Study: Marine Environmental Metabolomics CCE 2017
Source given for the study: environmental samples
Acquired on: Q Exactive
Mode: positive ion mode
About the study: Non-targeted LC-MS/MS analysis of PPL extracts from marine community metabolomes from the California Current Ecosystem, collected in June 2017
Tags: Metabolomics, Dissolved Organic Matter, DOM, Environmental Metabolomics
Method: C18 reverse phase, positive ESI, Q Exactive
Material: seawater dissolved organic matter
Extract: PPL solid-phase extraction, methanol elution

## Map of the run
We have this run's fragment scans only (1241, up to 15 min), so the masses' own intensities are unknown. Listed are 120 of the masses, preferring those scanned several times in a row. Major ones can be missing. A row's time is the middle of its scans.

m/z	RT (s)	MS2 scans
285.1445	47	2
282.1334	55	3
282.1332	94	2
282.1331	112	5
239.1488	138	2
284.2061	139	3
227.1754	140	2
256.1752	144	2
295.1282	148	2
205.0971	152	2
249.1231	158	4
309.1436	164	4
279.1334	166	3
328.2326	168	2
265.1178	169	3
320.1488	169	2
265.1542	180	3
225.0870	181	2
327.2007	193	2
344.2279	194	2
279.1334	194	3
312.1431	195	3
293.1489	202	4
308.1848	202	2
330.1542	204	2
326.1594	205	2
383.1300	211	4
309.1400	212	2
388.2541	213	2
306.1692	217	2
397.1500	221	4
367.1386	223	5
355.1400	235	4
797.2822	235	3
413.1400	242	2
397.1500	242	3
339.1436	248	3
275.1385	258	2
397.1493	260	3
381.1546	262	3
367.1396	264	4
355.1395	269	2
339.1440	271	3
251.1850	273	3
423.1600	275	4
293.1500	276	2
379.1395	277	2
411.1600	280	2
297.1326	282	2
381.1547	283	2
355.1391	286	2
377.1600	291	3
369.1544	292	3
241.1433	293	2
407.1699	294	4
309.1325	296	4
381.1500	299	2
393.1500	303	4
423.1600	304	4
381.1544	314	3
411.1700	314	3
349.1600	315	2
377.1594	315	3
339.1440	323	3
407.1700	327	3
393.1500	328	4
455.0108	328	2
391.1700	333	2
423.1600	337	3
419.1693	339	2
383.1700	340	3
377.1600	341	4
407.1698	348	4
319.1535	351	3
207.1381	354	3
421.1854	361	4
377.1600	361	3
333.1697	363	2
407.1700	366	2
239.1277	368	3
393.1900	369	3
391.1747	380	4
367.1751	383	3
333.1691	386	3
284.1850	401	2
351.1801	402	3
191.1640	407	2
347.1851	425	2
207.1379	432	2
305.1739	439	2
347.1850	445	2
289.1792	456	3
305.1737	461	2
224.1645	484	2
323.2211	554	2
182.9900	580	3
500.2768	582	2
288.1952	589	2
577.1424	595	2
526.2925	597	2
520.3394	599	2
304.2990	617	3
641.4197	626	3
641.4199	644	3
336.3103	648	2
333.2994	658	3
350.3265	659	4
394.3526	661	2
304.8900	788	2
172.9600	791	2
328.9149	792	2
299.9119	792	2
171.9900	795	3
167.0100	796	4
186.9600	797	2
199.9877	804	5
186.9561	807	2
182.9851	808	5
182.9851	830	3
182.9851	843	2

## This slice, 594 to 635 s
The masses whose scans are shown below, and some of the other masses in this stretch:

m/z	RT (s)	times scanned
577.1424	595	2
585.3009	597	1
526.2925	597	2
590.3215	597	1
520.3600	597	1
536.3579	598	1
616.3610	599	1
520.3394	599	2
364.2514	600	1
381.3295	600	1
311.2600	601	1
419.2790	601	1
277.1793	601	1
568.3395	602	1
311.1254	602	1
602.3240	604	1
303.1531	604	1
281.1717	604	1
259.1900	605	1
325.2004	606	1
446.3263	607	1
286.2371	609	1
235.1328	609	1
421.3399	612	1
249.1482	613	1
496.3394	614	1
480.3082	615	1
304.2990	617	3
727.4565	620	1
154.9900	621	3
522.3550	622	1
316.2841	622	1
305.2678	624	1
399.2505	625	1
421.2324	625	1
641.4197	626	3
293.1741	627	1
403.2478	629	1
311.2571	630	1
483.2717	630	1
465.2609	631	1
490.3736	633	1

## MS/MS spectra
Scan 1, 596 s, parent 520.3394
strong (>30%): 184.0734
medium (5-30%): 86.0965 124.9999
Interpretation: [M+H]+ of LPC 18:2, C26H50NO7P; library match, given at the level the spectrum supports. The chain is known only by its carbons and double bonds. Compound class: lysophosphatidylcholine.

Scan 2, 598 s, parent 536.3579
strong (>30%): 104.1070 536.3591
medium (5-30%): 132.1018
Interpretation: Level 4: C30H49NO7 | [M+H]+.

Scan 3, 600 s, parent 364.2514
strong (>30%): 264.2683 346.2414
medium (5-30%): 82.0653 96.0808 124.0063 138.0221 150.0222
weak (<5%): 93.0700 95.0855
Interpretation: Likely formula C18H37NO4S ([M+H]+, ion C18H38NO4S+). Estimated probability 0.91.
Structure candidates for C18H37NO4S [M+H]+, most likely first: CCCCCCCCCCCCCC=CC(O)C(N)CS(=O)(=O)O (in silico): 0.20 | not listed: 0.80

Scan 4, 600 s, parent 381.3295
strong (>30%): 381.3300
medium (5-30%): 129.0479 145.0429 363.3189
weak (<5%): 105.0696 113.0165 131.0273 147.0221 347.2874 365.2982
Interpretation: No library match. Formula: undetermined. Losses from the precursor: H2O to 363.3189. Low-mass fragments fit 105.0696 C8H9+.

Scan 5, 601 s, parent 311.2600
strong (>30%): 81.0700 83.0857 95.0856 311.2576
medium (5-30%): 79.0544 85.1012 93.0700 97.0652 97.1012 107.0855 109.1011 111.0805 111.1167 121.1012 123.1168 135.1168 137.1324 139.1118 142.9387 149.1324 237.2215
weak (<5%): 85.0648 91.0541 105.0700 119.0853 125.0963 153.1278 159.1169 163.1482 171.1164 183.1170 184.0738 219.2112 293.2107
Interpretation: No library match. Formula: undetermined. Low-mass fragments fit 121.1012 C9H13+, 97.1012 C7H13+, 95.0856 C7H11+, 83.0857 C6H11+, 81.0700 C6H9+.

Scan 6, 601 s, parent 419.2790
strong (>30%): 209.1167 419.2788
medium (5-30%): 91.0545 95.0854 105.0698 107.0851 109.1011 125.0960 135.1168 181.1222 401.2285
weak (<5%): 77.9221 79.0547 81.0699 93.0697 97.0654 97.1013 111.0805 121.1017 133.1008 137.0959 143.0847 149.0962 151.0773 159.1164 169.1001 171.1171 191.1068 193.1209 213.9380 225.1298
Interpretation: [M+H]+ of C25H38O5; best candidate, uncertain: CCc1oc(C(C)C(O)C(C)=C2OC(C(C)CC)C(C)C(=O)C2C)c(C)c(=O)c1C. Estimated probability 0.63.
Structure candidates for C25H38O5 [M+H]+, most likely first: CCc1oc(C(C)C(O)C(C)=C2OC(C(C)CC)C(C)C(=O)C2C)c(C)c(=O)c1C: 0.63 | not listed: 0.37

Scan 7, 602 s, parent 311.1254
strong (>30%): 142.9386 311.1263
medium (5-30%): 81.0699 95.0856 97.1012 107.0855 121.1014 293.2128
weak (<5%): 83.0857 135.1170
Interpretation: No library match. Formula: undetermined. Low-mass fragments fit 121.1014 C9H13+, 107.0855 C8H11+, 97.1012 C7H13+, 95.0856 C7H11+, 81.0699 C6H9+.

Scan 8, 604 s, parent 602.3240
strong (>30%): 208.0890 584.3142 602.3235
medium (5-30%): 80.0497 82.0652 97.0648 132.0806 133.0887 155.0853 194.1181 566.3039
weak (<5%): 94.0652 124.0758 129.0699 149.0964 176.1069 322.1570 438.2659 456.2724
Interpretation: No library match. Formula candidates: C40H44NO4+ 0.51; C38H45NNaO4+ 0.11; C32H48N3O6S+ 0.09. Losses from the precursor: H2O to 584.3142, 2 H2O to 566.3039. Low-mass fragments fit 155.0853 C12H11+, 132.0806 C9H10N+, 97.0648 C6H9O+, 82.0652 C5H8N+, 80.0497 C5H6N+.

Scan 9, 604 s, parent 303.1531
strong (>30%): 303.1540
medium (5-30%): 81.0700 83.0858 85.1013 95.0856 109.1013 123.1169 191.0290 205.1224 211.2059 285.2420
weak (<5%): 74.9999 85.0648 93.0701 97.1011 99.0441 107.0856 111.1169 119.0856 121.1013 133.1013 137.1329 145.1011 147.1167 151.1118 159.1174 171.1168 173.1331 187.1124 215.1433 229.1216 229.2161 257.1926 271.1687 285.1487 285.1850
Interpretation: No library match. Formula: undetermined. Low-mass fragments fit 109.1013 C8H13+, 95.0856 C7H11+, 85.1013 C6H13+, 83.0858 C6H11+, 81.0700 C6H9+.

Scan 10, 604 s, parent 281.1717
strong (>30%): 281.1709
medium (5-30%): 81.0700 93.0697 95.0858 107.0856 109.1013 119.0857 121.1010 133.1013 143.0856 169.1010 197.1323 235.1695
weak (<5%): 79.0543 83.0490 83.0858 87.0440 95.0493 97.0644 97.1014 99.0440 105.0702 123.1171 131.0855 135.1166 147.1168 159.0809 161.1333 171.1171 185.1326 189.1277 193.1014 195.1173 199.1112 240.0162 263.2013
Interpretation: Likely Mono(2-ethylhexyl) adipate, CCCCC(CC)COC(=O)CCCCC(=O)O or a close isomer (C14H26O4, [M+Na]+). Estimated probability 0.76. Class: Fatty Acyls. Another ion of the same compound would help confirm this.

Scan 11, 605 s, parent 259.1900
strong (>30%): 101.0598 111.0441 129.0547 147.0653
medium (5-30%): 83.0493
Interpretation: Elutes with scan 10, and together they fit one molecule, C14H26O4, as [M+Na]+ there and [M+H]+ here. Likely Mono(2-ethylhexyl) adipate, CCCCC(CC)COC(=O)CCCCC(=O)O or a close isomer (C14H26O4, [M+H]+). Estimated probability 0.82. Class: Fatty Acyls.
Structure candidates for C14H26O4 [M+H]+, most likely first: Mono(2-ethylhexyl) adipate, CCCCC(CC)COC(=O)CCCCC(=O)O: 0.40 | Diisobutyl adipate, CC(C)COC(=O)CCCCC(=O)OCC(C)C: 0.04 | not listed: 0.56

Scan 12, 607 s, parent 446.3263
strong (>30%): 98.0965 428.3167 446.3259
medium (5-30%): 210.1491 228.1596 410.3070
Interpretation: Composition C27H44NO4+; not identified further. Estimated probability 1.00. Class: Steroids and steroid derivatives.

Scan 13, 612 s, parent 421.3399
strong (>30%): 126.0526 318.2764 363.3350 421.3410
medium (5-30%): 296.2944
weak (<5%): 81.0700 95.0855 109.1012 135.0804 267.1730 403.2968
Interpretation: Likely pendecamaine, CCCCCCCCCCCCCCCC(=O)NCCC[N+](C)(C)CC(=O)[O-] or a close isomer (C23H46N2O3, [M+Na]+). Estimated probability 0.77.

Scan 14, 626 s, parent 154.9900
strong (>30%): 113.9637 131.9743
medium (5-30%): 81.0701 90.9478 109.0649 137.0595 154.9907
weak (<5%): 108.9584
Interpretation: Likely iron adduct ion: FeC4H7N2O+. Estimated probability 0.91.

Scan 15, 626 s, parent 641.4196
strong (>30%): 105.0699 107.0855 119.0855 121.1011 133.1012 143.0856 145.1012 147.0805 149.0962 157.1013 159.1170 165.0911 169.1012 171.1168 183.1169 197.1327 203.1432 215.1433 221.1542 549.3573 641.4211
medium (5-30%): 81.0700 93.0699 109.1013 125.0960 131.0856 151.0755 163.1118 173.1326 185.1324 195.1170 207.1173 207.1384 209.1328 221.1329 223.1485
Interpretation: Composition C42H57O5+; not identified further. Estimated probability 0.95. Class: Prenol lipids.
Structure candidates for C42H58O6 [M+H-H2O]+, most likely first: Fucoxanthin, CC(=O)OC1CC(C)(C)C(=C=CC(C)=CC=CC(C)=CC=CC=C(C)C=CC=C(C)C(=O)CC23OC2(C)CC(O)CC3(C)C)C(C)(O)C1: 0.23 | not listed: 0.77

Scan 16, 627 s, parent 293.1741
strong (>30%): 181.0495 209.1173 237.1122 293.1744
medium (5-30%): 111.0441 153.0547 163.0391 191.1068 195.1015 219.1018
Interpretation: Likely formula C17H24O4 ([M+H]+, ion C17H25O4+). Estimated probability 0.84.

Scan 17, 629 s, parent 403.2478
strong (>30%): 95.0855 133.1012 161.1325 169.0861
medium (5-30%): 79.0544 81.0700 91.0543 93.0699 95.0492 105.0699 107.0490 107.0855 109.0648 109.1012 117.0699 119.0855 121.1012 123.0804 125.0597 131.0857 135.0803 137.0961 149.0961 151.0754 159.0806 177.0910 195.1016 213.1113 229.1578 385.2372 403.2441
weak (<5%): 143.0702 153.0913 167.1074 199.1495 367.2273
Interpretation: Composition C24H35O5+; not identified further. Estimated probability 1.00.

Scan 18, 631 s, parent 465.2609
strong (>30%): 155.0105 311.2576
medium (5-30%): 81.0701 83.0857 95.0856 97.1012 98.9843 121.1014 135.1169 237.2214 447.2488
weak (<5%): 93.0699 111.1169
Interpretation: Best ion formula, uncertain: C22H42O8P+. Estimated probability 0.81. Class: Glycerophospholipids.

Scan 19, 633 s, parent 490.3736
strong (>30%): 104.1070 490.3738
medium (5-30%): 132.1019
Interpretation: Likely LDGCC 16:0, CCCCCCCCCCCCCCCC(=O)OCC(O)COC(OCC[N+](C)(C)C)C(=O)[O-] or a close isomer (C26H51NO7, [M+H]+). Estimated probability 0.84.

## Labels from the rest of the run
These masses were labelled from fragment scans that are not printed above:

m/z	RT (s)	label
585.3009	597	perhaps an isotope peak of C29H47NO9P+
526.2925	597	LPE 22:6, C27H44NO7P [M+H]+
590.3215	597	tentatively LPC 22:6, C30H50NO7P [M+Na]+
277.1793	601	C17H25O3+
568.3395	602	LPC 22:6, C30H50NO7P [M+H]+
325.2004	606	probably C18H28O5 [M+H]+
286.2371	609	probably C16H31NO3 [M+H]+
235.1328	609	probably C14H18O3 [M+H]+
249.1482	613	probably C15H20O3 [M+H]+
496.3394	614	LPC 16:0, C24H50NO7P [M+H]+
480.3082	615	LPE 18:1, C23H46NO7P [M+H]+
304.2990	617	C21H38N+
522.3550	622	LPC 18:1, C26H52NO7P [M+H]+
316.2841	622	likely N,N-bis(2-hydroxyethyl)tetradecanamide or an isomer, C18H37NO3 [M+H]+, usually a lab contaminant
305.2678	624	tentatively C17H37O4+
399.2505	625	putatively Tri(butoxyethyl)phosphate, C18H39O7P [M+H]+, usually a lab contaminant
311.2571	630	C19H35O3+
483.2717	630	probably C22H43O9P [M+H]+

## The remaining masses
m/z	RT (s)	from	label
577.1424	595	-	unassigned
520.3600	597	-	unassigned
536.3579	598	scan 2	probably C30H49NO7 [M+H]+
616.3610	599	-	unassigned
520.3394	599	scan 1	putatively LPC 18:2, C26H50NO7P [M+H]+
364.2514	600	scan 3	probably C18H37NO4S [M+H]+
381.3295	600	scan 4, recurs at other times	unassigned (perhaps background, or a peak's tail)
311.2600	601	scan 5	unassigned
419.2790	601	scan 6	tentatively CCc1oc(C(C)C(O)C(C)=C2OC(C(C)CC)C(C)C(=O)C2C)c(C)c(=O)c1C, C25H38O5 [M+H]+
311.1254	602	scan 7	unassigned
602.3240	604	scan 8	unassigned
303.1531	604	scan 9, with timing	probably [M+2Na-H]+ of the molecule that gives 259.1900 (likely Mono(2-ethylhexyl) adipate or an isomer), usually a lab contaminant
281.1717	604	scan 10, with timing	probably [M+Na]+ of the molecule that gives 259.1900 (likely Mono(2-ethylhexyl) adipate or an isomer), usually a lab contaminant
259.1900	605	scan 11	likely Mono(2-ethylhexyl) adipate or an isomer, C14H26O4 [M+H]+, usually a lab contaminant
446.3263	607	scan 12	C27H44NO4+
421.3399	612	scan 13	likely pendecamaine or an isomer, C23H46N2O3 [M+Na]+, usually a lab contaminant
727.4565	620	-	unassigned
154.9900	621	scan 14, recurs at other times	probably an iron adduct ion (perhaps background, or a peak's tail)
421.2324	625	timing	probably [M+Na]+ of the molecule that gives 399.2505 (putatively Tri(butoxyethyl)phosphate), usually a lab contaminant
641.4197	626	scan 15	C42H57O5+
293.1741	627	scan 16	probably C17H24O4 [M+H]+
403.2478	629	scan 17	C24H35O5+
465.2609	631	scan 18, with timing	probably [M+H-H2O]+ of the molecule that gives 483.2717 (C22H43O9P)
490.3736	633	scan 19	likely LDGCC 16:0 or an isomer, C26H51NO7 [M+H]+

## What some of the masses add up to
- At 605 s, 3 masses probably come from one molecule, likely Mono(2-ethylhexyl) adipate or an isomer (C14H26O4), usually a lab contaminant: 259.1900 [M+H]+, 281.1717 [M+Na]+ and 303.1531 [M+2Na-H]+.
- At 625 s, 2 masses probably come from one molecule, putatively Tri(butoxyethyl)phosphate (C18H39O7P), usually a lab contaminant: 399.2505 [M+H]+ and 421.2324 [M+Na]+.
- At 630 s, 2 masses probably come from one molecule, C22H43O9P: 483.2717 [M+H]+ and 465.2609 [M+H-H2O]+.